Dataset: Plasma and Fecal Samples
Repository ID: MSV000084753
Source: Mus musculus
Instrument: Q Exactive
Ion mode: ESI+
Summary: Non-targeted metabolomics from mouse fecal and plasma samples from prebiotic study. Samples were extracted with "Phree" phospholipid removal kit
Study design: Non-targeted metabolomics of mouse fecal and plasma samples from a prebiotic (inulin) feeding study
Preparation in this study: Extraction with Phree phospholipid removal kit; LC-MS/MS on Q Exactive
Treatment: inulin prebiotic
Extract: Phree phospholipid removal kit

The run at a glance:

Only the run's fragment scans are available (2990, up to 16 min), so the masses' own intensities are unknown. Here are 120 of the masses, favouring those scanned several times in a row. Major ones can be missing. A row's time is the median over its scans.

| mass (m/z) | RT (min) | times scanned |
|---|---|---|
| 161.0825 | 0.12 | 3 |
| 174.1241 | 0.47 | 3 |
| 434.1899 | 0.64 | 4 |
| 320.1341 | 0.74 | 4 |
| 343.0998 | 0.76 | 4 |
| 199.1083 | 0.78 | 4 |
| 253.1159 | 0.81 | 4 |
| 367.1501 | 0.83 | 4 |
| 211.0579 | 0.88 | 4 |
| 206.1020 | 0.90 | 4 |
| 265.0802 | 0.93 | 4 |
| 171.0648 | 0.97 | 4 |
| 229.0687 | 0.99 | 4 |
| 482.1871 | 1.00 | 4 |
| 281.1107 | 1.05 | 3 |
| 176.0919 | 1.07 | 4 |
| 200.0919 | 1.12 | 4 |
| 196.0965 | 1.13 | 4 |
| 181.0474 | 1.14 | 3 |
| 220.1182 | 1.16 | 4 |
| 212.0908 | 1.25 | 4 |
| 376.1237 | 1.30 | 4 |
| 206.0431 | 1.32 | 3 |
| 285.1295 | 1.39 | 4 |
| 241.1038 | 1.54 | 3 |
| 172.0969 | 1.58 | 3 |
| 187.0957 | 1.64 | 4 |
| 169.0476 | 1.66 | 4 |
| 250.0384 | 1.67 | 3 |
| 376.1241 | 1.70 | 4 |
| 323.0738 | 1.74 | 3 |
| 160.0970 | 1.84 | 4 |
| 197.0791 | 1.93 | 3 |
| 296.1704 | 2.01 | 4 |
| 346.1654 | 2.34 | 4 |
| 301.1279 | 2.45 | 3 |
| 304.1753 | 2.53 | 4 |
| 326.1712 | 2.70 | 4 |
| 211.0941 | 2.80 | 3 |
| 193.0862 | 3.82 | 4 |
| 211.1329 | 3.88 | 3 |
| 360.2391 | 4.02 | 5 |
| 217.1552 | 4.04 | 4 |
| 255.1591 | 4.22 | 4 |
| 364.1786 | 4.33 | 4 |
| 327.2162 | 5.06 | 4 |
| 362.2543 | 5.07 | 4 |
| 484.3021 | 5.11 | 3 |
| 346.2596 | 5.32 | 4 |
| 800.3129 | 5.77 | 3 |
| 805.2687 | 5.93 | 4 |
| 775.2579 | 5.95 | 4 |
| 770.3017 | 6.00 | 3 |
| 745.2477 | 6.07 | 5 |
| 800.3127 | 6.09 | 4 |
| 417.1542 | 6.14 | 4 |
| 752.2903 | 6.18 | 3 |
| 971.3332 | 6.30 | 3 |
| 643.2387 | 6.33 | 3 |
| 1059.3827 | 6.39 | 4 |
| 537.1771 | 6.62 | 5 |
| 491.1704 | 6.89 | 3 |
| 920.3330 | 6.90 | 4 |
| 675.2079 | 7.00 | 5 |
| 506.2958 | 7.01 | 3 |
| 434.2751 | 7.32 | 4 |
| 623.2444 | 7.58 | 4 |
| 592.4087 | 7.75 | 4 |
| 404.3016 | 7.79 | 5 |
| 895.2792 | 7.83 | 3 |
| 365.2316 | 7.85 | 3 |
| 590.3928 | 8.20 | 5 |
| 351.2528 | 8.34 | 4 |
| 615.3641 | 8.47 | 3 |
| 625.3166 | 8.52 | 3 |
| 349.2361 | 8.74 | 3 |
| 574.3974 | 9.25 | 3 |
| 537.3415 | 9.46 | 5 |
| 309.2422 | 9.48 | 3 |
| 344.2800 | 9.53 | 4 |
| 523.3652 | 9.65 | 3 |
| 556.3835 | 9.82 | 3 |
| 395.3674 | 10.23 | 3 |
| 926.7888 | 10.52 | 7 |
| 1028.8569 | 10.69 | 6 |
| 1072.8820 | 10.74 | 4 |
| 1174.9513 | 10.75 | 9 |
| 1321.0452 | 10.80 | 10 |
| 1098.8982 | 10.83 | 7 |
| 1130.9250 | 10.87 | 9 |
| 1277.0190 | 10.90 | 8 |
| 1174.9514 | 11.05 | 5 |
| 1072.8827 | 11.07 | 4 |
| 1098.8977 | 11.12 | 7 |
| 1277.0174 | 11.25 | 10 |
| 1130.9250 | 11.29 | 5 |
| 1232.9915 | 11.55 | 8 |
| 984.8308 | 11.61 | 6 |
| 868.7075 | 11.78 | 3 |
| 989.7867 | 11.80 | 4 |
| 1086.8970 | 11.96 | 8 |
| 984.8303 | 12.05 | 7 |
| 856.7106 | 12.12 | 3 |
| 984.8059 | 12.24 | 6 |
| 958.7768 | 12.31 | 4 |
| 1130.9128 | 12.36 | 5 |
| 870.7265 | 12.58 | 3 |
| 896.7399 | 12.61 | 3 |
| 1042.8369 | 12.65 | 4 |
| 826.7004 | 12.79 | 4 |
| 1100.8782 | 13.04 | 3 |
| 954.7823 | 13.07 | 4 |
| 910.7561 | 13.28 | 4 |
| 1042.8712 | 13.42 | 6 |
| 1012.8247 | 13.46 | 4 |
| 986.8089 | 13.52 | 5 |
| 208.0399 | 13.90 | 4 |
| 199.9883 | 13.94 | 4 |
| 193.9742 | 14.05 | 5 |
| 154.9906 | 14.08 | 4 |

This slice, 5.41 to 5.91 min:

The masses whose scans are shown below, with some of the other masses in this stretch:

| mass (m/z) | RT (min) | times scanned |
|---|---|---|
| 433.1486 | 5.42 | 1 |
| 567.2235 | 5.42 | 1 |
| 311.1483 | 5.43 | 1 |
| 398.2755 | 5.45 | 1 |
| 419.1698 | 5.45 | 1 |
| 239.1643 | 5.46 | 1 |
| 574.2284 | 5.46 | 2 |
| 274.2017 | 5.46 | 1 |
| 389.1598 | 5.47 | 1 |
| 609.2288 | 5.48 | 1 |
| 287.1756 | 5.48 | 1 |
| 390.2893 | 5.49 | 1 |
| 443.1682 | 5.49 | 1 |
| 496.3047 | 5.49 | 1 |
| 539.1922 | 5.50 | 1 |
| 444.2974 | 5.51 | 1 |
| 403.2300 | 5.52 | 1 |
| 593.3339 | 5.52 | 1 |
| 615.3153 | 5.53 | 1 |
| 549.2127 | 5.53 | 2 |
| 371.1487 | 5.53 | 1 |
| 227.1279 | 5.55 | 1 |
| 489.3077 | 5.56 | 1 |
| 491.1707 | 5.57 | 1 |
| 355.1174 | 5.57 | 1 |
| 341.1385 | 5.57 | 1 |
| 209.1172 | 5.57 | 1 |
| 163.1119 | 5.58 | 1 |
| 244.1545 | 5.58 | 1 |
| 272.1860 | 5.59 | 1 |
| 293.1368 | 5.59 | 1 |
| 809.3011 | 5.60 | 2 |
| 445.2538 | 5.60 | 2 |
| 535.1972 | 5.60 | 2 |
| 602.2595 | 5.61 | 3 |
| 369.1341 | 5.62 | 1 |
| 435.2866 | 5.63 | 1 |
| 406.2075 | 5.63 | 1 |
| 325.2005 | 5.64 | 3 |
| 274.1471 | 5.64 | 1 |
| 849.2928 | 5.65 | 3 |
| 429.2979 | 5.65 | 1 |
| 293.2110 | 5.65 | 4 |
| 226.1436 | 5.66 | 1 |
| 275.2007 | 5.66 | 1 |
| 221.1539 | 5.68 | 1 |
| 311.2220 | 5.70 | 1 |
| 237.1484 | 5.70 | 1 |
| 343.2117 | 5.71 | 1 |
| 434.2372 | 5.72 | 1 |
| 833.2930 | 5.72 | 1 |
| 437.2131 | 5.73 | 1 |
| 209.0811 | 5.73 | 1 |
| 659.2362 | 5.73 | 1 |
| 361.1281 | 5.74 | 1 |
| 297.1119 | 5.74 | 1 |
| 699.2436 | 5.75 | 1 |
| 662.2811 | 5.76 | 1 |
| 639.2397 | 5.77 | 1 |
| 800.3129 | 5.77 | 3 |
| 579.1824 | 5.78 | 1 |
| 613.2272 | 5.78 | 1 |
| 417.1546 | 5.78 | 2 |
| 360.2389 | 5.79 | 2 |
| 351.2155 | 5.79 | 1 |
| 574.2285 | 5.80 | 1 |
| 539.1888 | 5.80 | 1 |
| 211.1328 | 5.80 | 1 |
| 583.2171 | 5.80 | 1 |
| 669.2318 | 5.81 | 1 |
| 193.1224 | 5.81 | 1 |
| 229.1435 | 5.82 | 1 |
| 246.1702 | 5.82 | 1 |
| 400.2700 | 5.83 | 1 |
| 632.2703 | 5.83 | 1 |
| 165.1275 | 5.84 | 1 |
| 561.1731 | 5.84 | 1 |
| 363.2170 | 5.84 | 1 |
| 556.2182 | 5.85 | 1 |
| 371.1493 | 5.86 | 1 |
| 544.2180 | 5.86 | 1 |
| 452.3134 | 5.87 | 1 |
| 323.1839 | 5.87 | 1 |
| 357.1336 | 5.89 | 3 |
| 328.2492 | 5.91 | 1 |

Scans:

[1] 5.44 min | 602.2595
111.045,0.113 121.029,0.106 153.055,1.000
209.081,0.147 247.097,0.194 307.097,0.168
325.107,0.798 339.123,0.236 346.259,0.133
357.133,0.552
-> Likely formula C31H36O11 ([M+NH4]+, ion C31H40NO11+). Estimated probability 0.99.
Peak formulas, by exact mass: m/z 357.133 C20H21O6+; m/z 339.123 C20H19O5+; m/z 325.107 C19H17O5+; m/z 307.097 C19H15O4+; m/z 247.097 C14H15O4+; m/z 209.081 C11H13O4+; m/z 153.055 C8H9O3+; m/z 121.029 C7H5O2+; m/z 111.045 C6H7O2+
Candidates for C31H36O11 [M+NH4]+, with the chance of each: buddlenol B, COc1cc(C(O)C(CO)Oc2c(OC)cc(C3Oc4c(OC)cc(C=CCO)cc4C3CO)cc2OC)ccc1O, p=0.19; COC1=CC2(C=C(OC)C1=O)C(CO)C(c1ccc(O)c(OC)c1)OC2C(CO)Oc1ccc(C=CCO)cc1OC, p=0.04; Hedyotol C, COc1cc(C(O)C(CO)Oc2c(OC)cc(C3OCC4C(c5ccc(O)c(OC)c5)OCC34)cc2OC)ccc1O, p=0.04; other, p=0.73

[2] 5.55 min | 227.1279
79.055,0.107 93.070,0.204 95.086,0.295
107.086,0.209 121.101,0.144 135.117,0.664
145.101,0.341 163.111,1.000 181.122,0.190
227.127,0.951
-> Composition C12H19O4+; not identified further. Estimated probability 1.00.
Peak formulas, by exact mass: m/z 227.127 precursor; m/z 181.122 C11H17O2+; m/z 163.111 C11H15O+; m/z 145.101 C11H13+; m/z 135.117 C10H15+; m/z 121.101 C9H13+; m/z 107.086 C8H11+; m/z 95.086 C7H11+; m/z 93.070 C7H9+; m/z 79.055 C6H7+

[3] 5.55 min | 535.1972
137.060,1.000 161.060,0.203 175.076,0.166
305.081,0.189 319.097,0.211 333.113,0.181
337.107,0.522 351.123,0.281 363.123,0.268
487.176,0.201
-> Likely formula C30H30O9 ([M+H]+, ion C30H31O9+). Estimated probability 0.83.
Peak formulas, by exact mass: m/z 487.176 C29H27O7+; m/z 363.123 C22H19O5+; m/z 351.123 C21H19O5+; m/z 337.107 C20H17O5+; m/z 333.113 C21H17O4+; m/z 319.097 C20H15O4+; m/z 305.081 C19H13O4+; m/z 175.076 C11H11O2+; m/z 161.060 C10H9O2+; m/z 137.060 C8H9O2+
Candidates for C30H30O9 [M+H]+, with the chance of each: COc1cc(C2Oc3c(OC)cc(C4Oc5c(OC)cc(C=CC=O)cc5C4CO)cc3C2CO)ccc1O, p=0.43; other, p=0.57

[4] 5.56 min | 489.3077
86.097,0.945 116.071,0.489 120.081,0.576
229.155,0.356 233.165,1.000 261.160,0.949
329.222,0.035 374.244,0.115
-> Likely formula C26H40N4O5 ([M+H]+, ion C26H41N4O5+). Estimated probability 0.99. Class: Polypeptides.
Peak formulas, by exact mass: m/z 374.244 C21H32N3O3+; m/z 261.160 C15H21N2O2+; m/z 233.165 C14H21N2O+; m/z 229.155 C11H21N2O3+; m/z 120.081 C8H10N+; m/z 116.071 C5H10NO2+; m/z 86.097 C5H12N+
Candidates for C26H40N4O5 [M+H]+, with the chance of each: CCC(C)C(N)C(=O)NC(Cc1ccccc1)C(=O)NC(C(=O)N1CCCC1C(=O)O)C(C)CC (in silico), p=0.09; CCC(C)C(N)C(=O)NC(Cc1ccccc1)C(=O)NC(CC(C)C)C(=O)N1CCCC1C(=O)O (in silico), p=0.03; CCC(C)C(NC(=O)C(Cc1ccccc1)NC(=O)C(N)CC(C)C)C(=O)N1CCCC1C(=O)O (in silico), p=0.03; other, p=0.85

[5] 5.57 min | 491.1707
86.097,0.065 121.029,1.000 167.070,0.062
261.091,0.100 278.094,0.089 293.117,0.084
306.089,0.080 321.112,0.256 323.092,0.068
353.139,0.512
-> Low-mass fragments fit 86.097 C5H12N+. No confident formula. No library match.

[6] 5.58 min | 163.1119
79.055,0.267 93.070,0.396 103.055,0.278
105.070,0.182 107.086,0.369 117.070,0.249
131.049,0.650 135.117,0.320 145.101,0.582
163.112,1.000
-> Composition C11H15O+; not identified further. Estimated probability 1.00.
Peak formulas, by exact mass: m/z 163.112 precursor; m/z 145.101 C11H13+; m/z 135.117 C10H15+; m/z 117.070 C9H9+; m/z 107.086 C8H11+; m/z 105.070 C8H9+; m/z 103.055 C8H7+; m/z 93.070 C7H9+; m/z 79.055 C6H7+

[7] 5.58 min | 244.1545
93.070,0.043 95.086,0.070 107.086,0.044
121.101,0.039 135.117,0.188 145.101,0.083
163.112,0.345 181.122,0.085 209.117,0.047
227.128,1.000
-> Composition C12H22NO4+; not identified further. Estimated probability 1.00.
Peak formulas, by exact mass: m/z 227.128 C12H19O4+; m/z 209.117 C12H17O3+; m/z 181.122 C11H17O2+; m/z 163.112 C11H15O+; m/z 145.101 C11H13+; m/z 135.117 C10H15+; m/z 107.086 C8H11+; m/z 95.086 C7H11+; m/z 93.070 C7H9+

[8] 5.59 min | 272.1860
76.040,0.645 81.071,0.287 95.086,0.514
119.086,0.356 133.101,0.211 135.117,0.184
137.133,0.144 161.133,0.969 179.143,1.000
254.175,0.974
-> A weak lead: FA 12:1;O amide of glycine, C14H25NO4, [M+H]+. Estimated probability 0.66.
Peak formulas, by exact mass: m/z 254.175 C14H24NO3+; m/z 179.143 C12H19O+; m/z 161.133 C12H17+; m/z 137.133 C10H17+; m/z 135.117 C10H15+; m/z 133.101 C10H13+; m/z 119.086 C9H11+; m/z 95.086 C7H11+; m/z 81.071 C6H9+; m/z 76.040 C2H6NO2+

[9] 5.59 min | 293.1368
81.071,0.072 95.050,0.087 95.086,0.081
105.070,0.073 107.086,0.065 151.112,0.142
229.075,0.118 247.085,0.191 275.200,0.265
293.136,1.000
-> Low-mass fragments fit 151.112 C10H15O+, 107.086 C8H11+, 105.070 C8H9+, 95.086 C7H11+, 95.050 C6H7O+, 81.071 C6H9+. No confident formula. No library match.

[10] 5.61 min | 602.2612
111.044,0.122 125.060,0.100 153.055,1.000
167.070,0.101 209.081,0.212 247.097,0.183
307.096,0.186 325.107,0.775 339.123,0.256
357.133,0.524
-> Likely formula C31H36O11 ([M+NH4]+, ion C31H40NO11+). Estimated probability 0.99.
Peak formulas, by exact mass: m/z 357.133 C20H21O6+; m/z 339.123 C20H19O5+; m/z 325.107 C19H17O5+; m/z 307.096 C19H15O4+; m/z 247.097 C14H15O4+; m/z 209.081 C11H13O4+; m/z 167.070 C9H11O3+; m/z 153.055 C8H9O3+; m/z 125.060 C7H9O2+; m/z 111.044 C6H7O2+
Candidates for C31H36O11 [M+NH4]+, with the chance of each: buddlenol B, COc1cc(C(O)C(CO)Oc2c(OC)cc(C3Oc4c(OC)cc(C=CCO)cc4C3CO)cc2OC)ccc1O, p=0.19; COC1=CC2(C=C(OC)C1=O)C(CO)C(c1ccc(O)c(OC)c1)OC2C(CO)Oc1ccc(C=CCO)cc1OC, p=0.04; Hedyotol C, COc1cc(C(O)C(CO)Oc2c(OC)cc(C3OCC4C(c5ccc(O)c(OC)c5)OCC34)cc2OC)ccc1O, p=0.04; other, p=0.73

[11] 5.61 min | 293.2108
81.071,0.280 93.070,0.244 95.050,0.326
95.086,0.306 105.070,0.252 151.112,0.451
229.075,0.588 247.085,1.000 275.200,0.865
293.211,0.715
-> Composition C18H29O3+; not identified further. Estimated probability 1.00.
Peak formulas, by exact mass: m/z 293.211 precursor; m/z 275.200 C18H27O2+; m/z 151.112 C10H15O+; m/z 105.070 C8H9+; m/z 95.086 C7H11+; m/z 95.050 C6H7O+; m/z 93.070 C7H9+; m/z 81.071 C6H9+
Candidates for C18H28O3 [M+H]+, with the chance of each: FA 18:4+1O, CCC=CCC1C(=O)C=CC1CCCCCCCC(=O)O, p=0.06; 10-OPDA, CCC=CCC1C=CC(=O)C1CCCCCCCC(=O)O, p=0.03; other, p=0.91

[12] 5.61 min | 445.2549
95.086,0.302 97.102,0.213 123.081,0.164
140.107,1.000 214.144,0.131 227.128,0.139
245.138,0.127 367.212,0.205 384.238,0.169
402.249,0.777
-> Likely formula C21H36N2O8 ([M+H]+, ion C21H37N2O8+). Estimated probability 0.93.
Peak formulas, by exact mass: m/z 402.249 C20H36NO7+; m/z 384.238 C20H34NO6+; m/z 367.212 C20H31O6+; m/z 245.138 C12H21O5+; m/z 227.128 C12H19O4+; m/z 214.144 C11H20NO3+; m/z 140.107 C8H14NO+; m/z 123.081 C8H11O+; m/z 97.102 C7H13+; m/z 95.086 C7H11+

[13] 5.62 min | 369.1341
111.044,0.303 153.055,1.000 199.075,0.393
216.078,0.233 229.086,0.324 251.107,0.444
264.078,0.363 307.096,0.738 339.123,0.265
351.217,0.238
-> Composition C21H21O6+; not identified further. Estimated probability 0.99.
Peak formulas, by exact mass: m/z 339.123 C20H19O5+; m/z 307.096 C19H15O4+; m/z 264.078 C17H12O3+•; m/z 251.107 C17H15O2+; m/z 229.086 C14H13O3+; m/z 216.078 C13H12O3+•; m/z 199.075 C13H11O2+; m/z 153.055 C8H9O3+; m/z 111.044 C6H7O2+

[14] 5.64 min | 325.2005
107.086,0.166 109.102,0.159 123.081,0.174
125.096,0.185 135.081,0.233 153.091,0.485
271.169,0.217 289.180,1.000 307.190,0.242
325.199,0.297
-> Composition C18H29O5+; not identified further. Estimated probability 1.00.
Peak formulas, by exact mass: m/z 325.199 precursor; m/z 289.180 C18H25O3+; m/z 271.169 C18H23O2+; m/z 153.091 C9H13O2+; m/z 135.081 C9H11O+; m/z 125.096 C8H13O+; m/z 123.081 C8H11O+; m/z 109.102 C8H13+; m/z 107.086 C8H11+

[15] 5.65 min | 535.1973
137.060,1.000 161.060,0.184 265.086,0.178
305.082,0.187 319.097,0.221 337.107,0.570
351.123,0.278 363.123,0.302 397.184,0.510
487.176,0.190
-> [M+H]+ of C30H30O9; a weak lead is COc1cc(C2Oc3c(OC)cc(C4Oc5c(OC)cc(C=CC=O)cc5C4CO)cc3C2CO)ccc1O or something close to it. Estimated probability 0.51.
Peak formulas, by exact mass: m/z 487.176 C29H27O7+; m/z 363.123 C22H19O5+; m/z 351.123 C21H19O5+; m/z 337.107 C20H17O5+; m/z 319.097 C20H15O4+; m/z 305.082 C19H13O4+; m/z 265.086 C17H13O3+; m/z 161.060 C10H9O2+; m/z 137.060 C8H9O2+
Candidates for C30H30O9 [M+H]+, with the chance of each: COc1cc(C2Oc3c(OC)cc(C4Oc5c(OC)cc(C=CC=O)cc5C4CO)cc3C2CO)ccc1O, p=0.43; other, p=0.57

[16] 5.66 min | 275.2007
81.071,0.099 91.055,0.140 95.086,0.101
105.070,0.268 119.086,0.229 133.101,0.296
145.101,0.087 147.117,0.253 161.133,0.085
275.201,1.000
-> Composition C18H27O2+; not identified further. Estimated probability 1.00. Class: Fatty Acyls. May be an in-source fragment.
Peak formulas, by exact mass: m/z 275.201 precursor; m/z 161.133 C12H17+; m/z 147.117 C11H15+; m/z 145.101 C11H13+; m/z 133.101 C10H13+; m/z 119.086 C9H11+; m/z 105.070 C8H9+; m/z 95.086 C7H11+; m/z 91.055 C7H7+; m/z 81.071 C6H9+

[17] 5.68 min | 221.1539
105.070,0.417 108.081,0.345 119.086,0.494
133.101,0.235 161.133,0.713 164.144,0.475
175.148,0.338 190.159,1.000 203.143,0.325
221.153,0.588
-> Losses from the precursor: H2O to 203.143, CH2O2 to 175.148, C2H4O2 to 161.133. Low-mass fragments fit 164.144 C11H18N+, 161.133 C12H17+, 133.101 C10H13+, 119.086 C9H11+, 105.070 C8H9+. No confident formula. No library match.

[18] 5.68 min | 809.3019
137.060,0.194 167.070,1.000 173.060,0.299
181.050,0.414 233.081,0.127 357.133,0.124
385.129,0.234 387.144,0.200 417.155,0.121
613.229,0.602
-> Likely formula C42H48O16 ([M+H]+, ion C42H49O16+). Estimated probability 0.94.
Peak formulas, by exact mass: m/z 613.229 C32H37O12+; m/z 417.155 C22H25O8+; m/z 387.144 C21H23O7+; m/z 385.129 C21H21O7+; m/z 357.133 C20H21O6+; m/z 233.081 C13H13O4+; m/z 181.050 C9H9O4+; m/z 173.060 C11H9O2+; m/z 167.070 C9H11O3+; m/z 137.060 C8H9O2+

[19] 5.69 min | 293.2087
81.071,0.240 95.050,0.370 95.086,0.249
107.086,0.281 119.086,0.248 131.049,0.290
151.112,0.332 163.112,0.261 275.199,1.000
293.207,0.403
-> Losses from the precursor: H2O to 275.199. Low-mass fragments fit 95.086 C7H11+, 81.071 C6H9+. Formula candidates: C16H30NaO3+, score 0.17. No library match.

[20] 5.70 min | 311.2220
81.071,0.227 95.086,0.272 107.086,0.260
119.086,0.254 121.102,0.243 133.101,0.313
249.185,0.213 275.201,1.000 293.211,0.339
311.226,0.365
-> Composition C18H31O4+; not identified further. Estimated probability 1.00. Class: Fatty Acyls.
Peak formulas, by exact mass: m/z 275.201 C18H27O2+; m/z 249.185 C16H25O2+; m/z 133.101 C10H13+; m/z 121.102 C9H13+; m/z 119.086 C9H11+; m/z 107.086 C8H11+; m/z 95.086 C7H11+; m/z 81.071 C6H9+

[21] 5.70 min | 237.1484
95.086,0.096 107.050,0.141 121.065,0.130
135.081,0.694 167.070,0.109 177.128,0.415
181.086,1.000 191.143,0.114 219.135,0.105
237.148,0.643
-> Composition C14H21O3+; not identified further. Estimated probability 0.99.
Peak formulas, by exact mass: m/z 237.148 precursor; m/z 191.143 C13H19O+; m/z 181.086 C10H13O3+; m/z 177.128 C12H17O+; m/z 167.070 C9H11O3+; m/z 135.081 C9H11O+; m/z 121.065 C8H9O+; m/z 107.050 C7H7O+; m/z 95.086 C7H11+

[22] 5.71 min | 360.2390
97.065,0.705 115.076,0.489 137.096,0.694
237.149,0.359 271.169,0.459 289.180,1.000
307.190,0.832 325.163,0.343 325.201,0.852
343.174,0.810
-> Likely formula C18H30O6 ([M+NH4]+, ion C18H34NO6+). Estimated probability 0.94.
Peak formulas, by exact mass: m/z 325.201 C18H29O5+; m/z 307.190 C18H27O4+; m/z 289.180 C18H25O3+; m/z 271.169 C18H23O2+; m/z 137.096 C9H13O+; m/z 115.076 C6H11O2+; m/z 97.065 C6H9O+

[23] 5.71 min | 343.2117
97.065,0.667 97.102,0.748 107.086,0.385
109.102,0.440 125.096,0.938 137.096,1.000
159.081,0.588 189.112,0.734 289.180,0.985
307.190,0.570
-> Appears at about the same time as scan 22, and together they fit one molecule, C18H30O6, as [M+NH4]+ there and [M+H]+ here. The ion is then C18H31O6+.
Peak formulas, by exact mass: m/z 307.190 C18H27O4+; m/z 289.180 C18H25O3+; m/z 189.112 C9H17O4+; m/z 159.081 C11H11O+; m/z 137.096 C9H13O+; m/z 125.096 C8H13O+; m/z 109.102 C8H13+; m/z 107.086 C8H11+; m/z 97.102 C7H13+; m/z 97.065 C6H9O+

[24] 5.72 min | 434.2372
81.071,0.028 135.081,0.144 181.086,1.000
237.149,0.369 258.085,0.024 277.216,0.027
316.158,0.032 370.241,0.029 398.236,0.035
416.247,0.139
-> Likely formula C20H32O9 ([M+NH4]+, ion C20H36NO9+). Estimated probability 0.71.
Peak formulas, by exact mass: m/z 237.149 C14H21O3+; m/z 181.086 C10H13O3+; m/z 135.081 C9H11O+

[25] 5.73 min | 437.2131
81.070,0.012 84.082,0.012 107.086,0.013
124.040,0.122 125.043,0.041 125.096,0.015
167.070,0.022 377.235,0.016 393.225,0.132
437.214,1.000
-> Low-mass fragments fit 125.096 C8H13O+, 124.040 C6H6NO2+, 107.086 C8H11+, 84.082 C5H10N+, 81.070 C6H9+. No confident formula. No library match.

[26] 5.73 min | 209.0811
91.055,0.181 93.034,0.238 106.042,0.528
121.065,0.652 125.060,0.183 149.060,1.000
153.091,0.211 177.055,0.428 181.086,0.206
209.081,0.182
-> Composition C11H13O4+; not identified further. Estimated probability 1.00.
Peak formulas, by exact mass: m/z 209.081 precursor; m/z 181.086 C10H13O3+; m/z 177.055 C10H9O3+; m/z 153.091 C9H13O2+; m/z 149.060 C9H9O2+; m/z 125.060 C7H9O2+; m/z 121.065 C8H9O+; m/z 106.042 C7H6O+•; m/z 93.034 C6H5O+; m/z 91.055 C7H7+

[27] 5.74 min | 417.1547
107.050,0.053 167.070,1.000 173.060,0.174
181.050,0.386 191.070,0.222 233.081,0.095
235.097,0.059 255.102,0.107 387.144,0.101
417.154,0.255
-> [M+H-H2O]+ of C22H26O9; best candidate, uncertain: Ciwujiatone, COc1cc(C(=O)C2COC(c3cc(OC)c(O)c(OC)c3)C2CO)cc(OC)c1O. Estimated probability 0.59. Class: Furanoid lignans.
Peak formulas, by exact mass: m/z 417.154 precursor; m/z 387.144 C21H23O7+; m/z 255.102 C16H15O3+; m/z 235.097 C13H15O4+; m/z 233.081 C13H13O4+; m/z 191.070 C11H11O3+; m/z 181.050 C9H9O4+; m/z 173.060 C11H9O2+; m/z 167.070 C9H11O3+; m/z 107.050 C7H7O+
Candidates for C22H26O9 [M+H-H2O]+, with the chance of each: Ciwujiatone, COc1cc(C(=O)C2COC(c3cc(OC)c(O)c(OC)c3)C2CO)cc(OC)c1O, p=0.59; COc1cc(C2OCC3C2COC3(O)c2cc(OC)c(O)c(OC)c2)cc(OC)c1O (in silico), p=0.03; other, p=0.38

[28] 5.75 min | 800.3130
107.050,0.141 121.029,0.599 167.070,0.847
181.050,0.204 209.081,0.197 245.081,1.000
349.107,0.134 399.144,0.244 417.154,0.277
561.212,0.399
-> Likely formula C40H46O16 ([M+NH4]+, ion C40H50NO16+). Estimated probability 0.91.
Peak formulas, by exact mass: m/z 561.212 C32H33O9+; m/z 417.154 C22H25O8+; m/z 399.144 C22H23O7+; m/z 349.107 C21H17O5+; m/z 245.081 C14H13O4+; m/z 209.081 C11H13O4+; m/z 181.050 C9H9O4+; m/z 167.070 C9H11O3+; m/z 121.029 C7H5O2+; m/z 107.050 C7H7O+
Candidates for C40H46O16 [M+NH4]+, with the chance of each: G b S r S acetate, COc1cc(C(OC(C)=O)C(COC(C)=O)Oc2c(OC)cc(C3OCC4C(c5cc(OC)c(OC(C)=O)c(OC)c5)OCC34)cc2OC)ccc1OC(C)=O, p=0.15; COc1cc(C2OCC3C(c4cc(OC)c(OC(COC(C)=O)C(OC(C)=O)c5cc(OC)c(OC(C)=O)c(OC)c5)c(OC)c4)OCC23)ccc1OC(C)=O (in silico), p=0.03; other, p=0.82

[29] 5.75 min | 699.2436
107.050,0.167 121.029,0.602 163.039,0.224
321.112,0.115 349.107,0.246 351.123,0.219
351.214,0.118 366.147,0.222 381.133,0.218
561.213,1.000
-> Formula candidates: C25H44N2NaO19+, score 0.66. The first would be C25H44N2O19 as [M+Na]+. If C25H44N2NaO19+: assigned ions: 561.213 C18H38N2NaO16+, 381.133 C22H21O6+, 351.123 C21H19O5+, 349.107 C21H17O5+, 163.039 C9H7O3+, 121.029 C7H5O2+, 107.050 C7H7O+. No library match.

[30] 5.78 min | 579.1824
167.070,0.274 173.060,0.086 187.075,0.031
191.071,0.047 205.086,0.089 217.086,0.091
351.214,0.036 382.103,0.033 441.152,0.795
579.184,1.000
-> Likely formula C29H32O11 ([M+Na]+, ion C29H32NaO11+). This ion alone may not settle the call. Estimated probability 0.87.
Peak formulas, by exact mass: m/z 579.184 precursor; m/z 441.152 C22H26NaO8+; m/z 217.086 C13H13O3+; m/z 205.086 C12H13O3+; m/z 191.071 C11H11O3+; m/z 173.060 C11H9O2+; m/z 167.070 C9H11O3+

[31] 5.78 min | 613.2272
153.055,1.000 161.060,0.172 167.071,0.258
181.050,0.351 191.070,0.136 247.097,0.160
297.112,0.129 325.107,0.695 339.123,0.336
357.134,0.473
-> Likely formula C32H36O12 ([M+H]+, ion C32H37O12+). Estimated probability 0.80.
Peak formulas, by exact mass: m/z 357.134 C20H21O6+; m/z 339.123 C20H19O5+; m/z 325.107 C19H17O5+; m/z 297.112 C18H17O4+; m/z 247.097 C14H15O4+; m/z 191.070 C11H11O3+; m/z 181.050 C9H9O4+; m/z 167.071 C9H11O3+; m/z 161.060 C10H9O2+; m/z 153.055 C8H9O3+
Candidates for C32H36O12 [M+H]+, with the chance of each: COc1cc(C(=O)C(CO)Oc2c(OC)cc(C3Oc4c(OC)cc(C=CCO)cc4C3CO)cc2OC)cc(OC)c1O (in silico), p=0.15; other, p=0.85

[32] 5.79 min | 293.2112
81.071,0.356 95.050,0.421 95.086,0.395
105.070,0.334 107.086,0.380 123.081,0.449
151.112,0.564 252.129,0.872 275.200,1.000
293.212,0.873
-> Composition C18H29O3+; not identified further. Estimated probability 0.93.
Peak formulas, by exact mass: m/z 293.212 precursor; m/z 275.200 C18H27O2+; m/z 151.112 C10H15O+; m/z 123.081 C8H11O+; m/z 107.086 C8H11+; m/z 105.070 C8H9+; m/z 95.086 C7H11+; m/z 95.050 C6H7O+; m/z 81.071 C6H9+

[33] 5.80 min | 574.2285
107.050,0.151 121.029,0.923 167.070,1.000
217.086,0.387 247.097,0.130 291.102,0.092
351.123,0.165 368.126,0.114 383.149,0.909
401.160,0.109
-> Elutes with scan 30, and together they fit one molecule, C29H32O11, as [M+Na]+ there and [M+NH4]+ here. That would make the ion C29H36NO11+.
Peak formulas, by exact mass: m/z 401.160 C22H25O7+; m/z 383.149 C22H23O6+; m/z 368.126 C21H20O6+•; m/z 351.123 C21H19O5+; m/z 291.102 C19H15O3+; m/z 247.097 C14H15O4+; m/z 217.086 C13H13O3+; m/z 167.070 C9H11O3+; m/z 121.029 C7H5O2+; m/z 107.050 C7H7O+
Candidates for C29H32O11 [M+NH4]+, with the chance of each: SP(8-8)S, COc1cc(C(O)C2COC(c3cc(OC)c(O)c(OC)c3)C2COC(=O)c2ccc(O)cc2)cc(OC)c1O, p=0.25; other, p=0.75

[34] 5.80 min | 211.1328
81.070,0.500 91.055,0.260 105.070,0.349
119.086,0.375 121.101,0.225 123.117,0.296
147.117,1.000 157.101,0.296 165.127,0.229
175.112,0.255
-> Composition C12H19O3+; not identified further. Estimated probability 1.00.
Peak formulas, by exact mass: m/z 175.112 C12H15O+; m/z 165.127 C11H17O+; m/z 157.101 C12H13+; m/z 147.117 C11H15+; m/z 123.117 C9H15+; m/z 121.101 C9H13+; m/z 119.086 C9H11+; m/z 105.070 C8H9+; m/z 91.055 C7H7+; m/z 81.070 C6H9+

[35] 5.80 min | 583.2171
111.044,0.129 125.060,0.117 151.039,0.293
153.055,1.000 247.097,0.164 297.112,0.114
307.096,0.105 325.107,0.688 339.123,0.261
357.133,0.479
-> Best ion formula, uncertain: C31H35O11+. Estimated probability 0.81.
Peak formulas, by exact mass: m/z 357.133 C20H21O6+; m/z 339.123 C20H19O5+; m/z 325.107 C19H17O5+; m/z 307.096 C19H15O4+; m/z 297.112 C18H17O4+; m/z 247.097 C14H15O4+; m/z 153.055 C8H9O3+; m/z 151.039 C8H7O3+; m/z 125.060 C7H9O2+; m/z 111.044 C6H7O2+

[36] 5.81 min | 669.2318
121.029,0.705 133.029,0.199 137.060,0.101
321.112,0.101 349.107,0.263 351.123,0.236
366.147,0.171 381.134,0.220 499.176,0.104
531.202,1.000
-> Formula candidates: C38H37O11+, score 0.24; C31H42O14P+, score 0.16; C36H38NaO11+, score 0.08. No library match.

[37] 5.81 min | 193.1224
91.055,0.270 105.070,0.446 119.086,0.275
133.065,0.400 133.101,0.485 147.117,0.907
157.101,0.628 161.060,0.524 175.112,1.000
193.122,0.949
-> Composition C12H17O2+; not identified further. Estimated probability 1.00.
Peak formulas, by exact mass: m/z 193.122 precursor; m/z 175.112 C12H15O+; m/z 157.101 C12H13+; m/z 147.117 C11H15+; m/z 133.101 C10H13+; m/z 133.065 C9H9O+; m/z 119.086 C9H11+; m/z 105.070 C8H9+; m/z 91.055 C7H7+

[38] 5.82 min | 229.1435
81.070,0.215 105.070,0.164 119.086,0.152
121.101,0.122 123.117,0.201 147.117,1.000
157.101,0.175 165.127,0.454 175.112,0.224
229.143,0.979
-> C12H20O4, [M+H]+: FA 12:2;O2 or an isomer (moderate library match).
Peak formulas, by exact mass: m/z 229.143 precursor; m/z 175.112 C12H15O+; m/z 165.127 C11H17O+; m/z 157.101 C12H13+; m/z 147.117 C11H15+; m/z 123.117 C9H15+; m/z 121.101 C9H13+; m/z 119.086 C9H11+; m/z 105.070 C8H9+; m/z 81.070 C6H9+

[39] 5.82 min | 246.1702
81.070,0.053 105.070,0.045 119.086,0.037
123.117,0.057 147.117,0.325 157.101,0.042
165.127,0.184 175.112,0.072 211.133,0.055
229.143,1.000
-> Composition C12H24NO4+; not identified further. Estimated probability 1.00. Class: Fatty Acyls.
Peak formulas, by exact mass: m/z 229.143 C12H21O4+; m/z 211.133 C12H19O3+; m/z 175.112 C12H15O+; m/z 165.127 C11H17O+; m/z 157.101 C12H13+; m/z 147.117 C11H15+; m/z 123.117 C9H15+; m/z 105.070 C8H9+; m/z 81.070 C6H9+

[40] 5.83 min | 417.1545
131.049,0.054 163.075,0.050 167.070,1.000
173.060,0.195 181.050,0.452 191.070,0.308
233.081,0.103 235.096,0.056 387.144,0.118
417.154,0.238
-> Composition C22H25O8+; not identified further. Estimated probability 1.00. Class: Furanoid lignans.
Peak formulas, by exact mass: m/z 417.154 precursor; m/z 387.144 C21H23O7+; m/z 235.096 C13H15O4+; m/z 233.081 C13H13O4+; m/z 191.070 C11H11O3+; m/z 181.050 C9H9O4+; m/z 173.060 C11H9O2+; m/z 167.070 C9H11O3+; m/z 163.075 C10H11O2+; m/z 131.049 C9H7O+

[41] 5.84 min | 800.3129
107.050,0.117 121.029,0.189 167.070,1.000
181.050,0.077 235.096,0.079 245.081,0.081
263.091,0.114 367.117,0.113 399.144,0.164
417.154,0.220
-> Likely formula C40H46O16 ([M+NH4]+, ion C40H50NO16+). Estimated probability 0.92.
Peak formulas, by exact mass: m/z 417.154 C22H25O8+; m/z 399.144 C22H23O7+; m/z 367.117 C21H19O6+; m/z 263.091 C14H15O5+; m/z 245.081 C14H13O4+; m/z 235.096 C13H15O4+; m/z 181.050 C9H9O4+; m/z 167.070 C9H11O3+; m/z 121.029 C7H5O2+; m/z 107.050 C7H7O+
Candidates for C40H46O16 [M+NH4]+, with the chance of each: G b S r S acetate, COc1cc(C(OC(C)=O)C(COC(C)=O)Oc2c(OC)cc(C3OCC4C(c5cc(OC)c(OC(C)=O)c(OC)c5)OCC34)cc2OC)ccc1OC(C)=O, p=0.15; COc1cc(C2OCC3C(c4cc(OC)c(OC(COC(C)=O)C(OC(C)=O)c5cc(OC)c(OC(C)=O)c(OC)c5)c(OC)c4)OCC23)ccc1OC(C)=O (in silico), p=0.03; other, p=0.82

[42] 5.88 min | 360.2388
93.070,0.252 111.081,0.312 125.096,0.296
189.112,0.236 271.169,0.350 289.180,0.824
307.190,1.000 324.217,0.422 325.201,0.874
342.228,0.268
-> Composition C18H34NO6+; not identified further. Estimated probability 0.98.
Peak formulas, by exact mass: m/z 342.228 C18H32NO5+; m/z 325.201 C18H29O5+; m/z 324.217 C18H30NO4+; m/z 307.190 C18H27O4+; m/z 289.180 C18H25O3+; m/z 271.169 C18H23O2+; m/z 189.112 C9H17O4+; m/z 125.096 C8H13O+; m/z 111.081 C7H11O+; m/z 93.070 C7H9+

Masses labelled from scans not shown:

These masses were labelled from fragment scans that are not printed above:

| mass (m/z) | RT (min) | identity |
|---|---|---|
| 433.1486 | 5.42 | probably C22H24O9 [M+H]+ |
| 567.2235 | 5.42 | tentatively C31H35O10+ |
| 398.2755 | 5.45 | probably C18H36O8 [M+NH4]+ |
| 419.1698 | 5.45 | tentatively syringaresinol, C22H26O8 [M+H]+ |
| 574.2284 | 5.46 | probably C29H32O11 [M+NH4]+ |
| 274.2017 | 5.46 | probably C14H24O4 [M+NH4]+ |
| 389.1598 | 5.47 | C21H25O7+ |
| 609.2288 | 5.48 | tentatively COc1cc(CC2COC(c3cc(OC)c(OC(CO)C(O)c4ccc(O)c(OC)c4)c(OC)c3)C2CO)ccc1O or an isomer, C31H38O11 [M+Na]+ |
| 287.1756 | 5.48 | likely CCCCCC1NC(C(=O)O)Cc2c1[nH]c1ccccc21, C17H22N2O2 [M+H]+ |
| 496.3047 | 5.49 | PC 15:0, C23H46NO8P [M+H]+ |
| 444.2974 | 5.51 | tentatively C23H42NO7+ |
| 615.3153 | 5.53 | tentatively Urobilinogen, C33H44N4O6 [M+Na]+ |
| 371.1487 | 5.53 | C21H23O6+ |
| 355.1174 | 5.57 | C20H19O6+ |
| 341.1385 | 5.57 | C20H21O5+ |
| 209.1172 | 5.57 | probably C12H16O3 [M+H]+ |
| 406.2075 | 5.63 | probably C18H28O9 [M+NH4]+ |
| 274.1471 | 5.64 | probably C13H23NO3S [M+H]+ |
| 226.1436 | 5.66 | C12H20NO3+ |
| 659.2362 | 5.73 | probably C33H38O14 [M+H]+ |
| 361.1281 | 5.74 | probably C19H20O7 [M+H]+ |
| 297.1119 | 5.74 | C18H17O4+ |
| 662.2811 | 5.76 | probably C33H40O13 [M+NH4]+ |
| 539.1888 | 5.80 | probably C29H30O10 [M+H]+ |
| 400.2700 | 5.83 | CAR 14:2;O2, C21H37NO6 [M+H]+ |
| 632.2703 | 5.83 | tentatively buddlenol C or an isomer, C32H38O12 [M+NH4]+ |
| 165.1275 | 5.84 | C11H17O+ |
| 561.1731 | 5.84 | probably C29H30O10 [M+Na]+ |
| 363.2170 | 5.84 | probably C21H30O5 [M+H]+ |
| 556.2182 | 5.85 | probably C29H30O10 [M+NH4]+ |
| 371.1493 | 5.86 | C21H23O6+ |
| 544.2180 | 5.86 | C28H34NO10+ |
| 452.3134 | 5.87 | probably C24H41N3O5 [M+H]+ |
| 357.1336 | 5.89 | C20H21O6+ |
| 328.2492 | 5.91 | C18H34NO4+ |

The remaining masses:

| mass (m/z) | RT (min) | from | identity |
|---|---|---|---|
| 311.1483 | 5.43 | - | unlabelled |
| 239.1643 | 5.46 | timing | probably [M+H-H2O]+ of the molecule that gives 274.2017 (C14H24O4) |
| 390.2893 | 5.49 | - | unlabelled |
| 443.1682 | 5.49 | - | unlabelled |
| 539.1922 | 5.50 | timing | probably [M+H-H2O]+ of the molecule that gives 574.2284 (C29H32O11) |
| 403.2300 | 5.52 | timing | probably [M+Na]+ of the molecule that gives 398.2755 (C18H36O8) |
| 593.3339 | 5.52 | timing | probably [M+H]+ of the molecule that gives 615.3153 (tentatively Urobilinogen) |
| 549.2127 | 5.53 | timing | probably [M+H-2H2O]+ of the molecule that gives 602.2595 (C31H36O11) |
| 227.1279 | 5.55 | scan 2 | C12H19O4+ |
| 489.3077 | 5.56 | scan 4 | probably C26H40N4O5 [M+H]+ |
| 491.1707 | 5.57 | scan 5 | unlabelled |
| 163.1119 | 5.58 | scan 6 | C11H15O+ |
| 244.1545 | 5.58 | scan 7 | C12H22NO4+ |
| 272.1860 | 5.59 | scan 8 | tentatively FA 12:1;O amide of glycine, C14H25NO4 [M+H]+ |
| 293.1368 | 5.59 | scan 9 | unlabelled |
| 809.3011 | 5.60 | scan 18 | probably C42H48O16 [M+H]+ |
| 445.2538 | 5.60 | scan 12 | probably C21H36N2O8 [M+H]+ |
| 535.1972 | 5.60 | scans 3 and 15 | tentatively COc1cc(C2Oc3c(OC)cc(C4Oc5c(OC)cc(C=CC=O)cc5C4CO)cc3C2CO)ccc1O or an isomer, C30H30O9 [M+H]+ |
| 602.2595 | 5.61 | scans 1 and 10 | probably C31H36O11 [M+NH4]+ |
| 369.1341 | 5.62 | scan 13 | C21H21O6+ |
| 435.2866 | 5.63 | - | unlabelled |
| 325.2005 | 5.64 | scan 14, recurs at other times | C18H29O5+ (perhaps background, or a peak's tail) |
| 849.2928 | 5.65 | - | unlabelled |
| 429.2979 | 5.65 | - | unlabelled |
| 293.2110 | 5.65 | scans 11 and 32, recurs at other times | C18H29O3+ (perhaps background, or a peak's tail) |
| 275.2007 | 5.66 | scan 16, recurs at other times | C18H27O2+ (perhaps background, or a peak's tail) |
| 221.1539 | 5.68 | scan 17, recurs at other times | unlabelled (perhaps background, or a peak's tail) |
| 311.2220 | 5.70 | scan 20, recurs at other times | C18H31O4+ (perhaps background, or a peak's tail) |
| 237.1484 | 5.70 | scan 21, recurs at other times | C14H21O3+ (perhaps background, or a peak's tail) |
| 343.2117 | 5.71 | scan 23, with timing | probably [M+H]+ of the molecule that gives 360.2389 (C18H30O6) |
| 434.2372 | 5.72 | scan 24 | probably C20H32O9 [M+NH4]+ |
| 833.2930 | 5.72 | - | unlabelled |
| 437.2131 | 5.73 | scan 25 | unlabelled |
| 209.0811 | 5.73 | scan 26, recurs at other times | C11H13O4+ (perhaps background, or a peak's tail) |
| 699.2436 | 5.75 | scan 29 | unlabelled |
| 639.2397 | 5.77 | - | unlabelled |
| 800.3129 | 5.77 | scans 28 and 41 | probably C40H46O16 [M+NH4]+ |
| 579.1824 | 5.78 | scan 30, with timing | probably [M+Na]+ of the molecule that gives 574.2285 (C29H32O11) |
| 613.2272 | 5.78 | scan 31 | probably C32H36O12 [M+H]+ |
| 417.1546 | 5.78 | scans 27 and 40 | tentatively Ciwujiatone, C22H26O9 [M+H-H2O]+ |
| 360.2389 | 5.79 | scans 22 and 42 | probably C18H30O6 [M+NH4]+ |
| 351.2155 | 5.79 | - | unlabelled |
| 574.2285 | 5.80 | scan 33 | probably C29H32O11 [M+NH4]+ |
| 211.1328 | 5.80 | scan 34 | C12H19O3+ |
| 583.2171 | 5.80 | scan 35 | tentatively C31H35O11+ |
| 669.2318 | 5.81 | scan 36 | unlabelled |
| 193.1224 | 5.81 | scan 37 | C12H17O2+ |
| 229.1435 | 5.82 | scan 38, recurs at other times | tentatively FA 12:2;O2 or an isomer, C12H20O4 [M+H]+ (perhaps background, or a peak's tail) |
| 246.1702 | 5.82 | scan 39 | C12H24NO4+ |
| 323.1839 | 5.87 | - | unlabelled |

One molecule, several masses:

- At 5.45 min, 2 masses probably come from one molecule, C18H36O8: 398.2755 [M+NH4]+ and 403.2300 [M+Na]+.
- At 5.46 min, 2 masses probably come from one molecule, C29H32O11: 574.2284 [M+NH4]+ and 539.1922 [M+H-H2O]+.
- At 5.46 min, 2 masses probably come from one molecule, C14H24O4: 274.2017 [M+NH4]+ and 239.1643 [M+H-H2O]+.
- At 5.53 min, 2 masses probably come from one molecule, tentatively Urobilinogen (C33H44N4O6): 615.3153 [M+Na]+ and 593.3339 [M+H]+.
- At 5.61 min, 2 masses probably come from one molecule, C31H36O11: 602.2595 [M+NH4]+ and 549.2127 [M+H-2H2O]+.
- At 5.79 min, 2 masses probably come from one molecule, C18H30O6: 360.2389 [M+NH4]+ and 343.2117 [M+H]+.
- At 5.80 min, 2 masses probably come from one molecule, C29H32O11: 574.2285 [M+NH4]+ and 579.1824 [M+Na]+.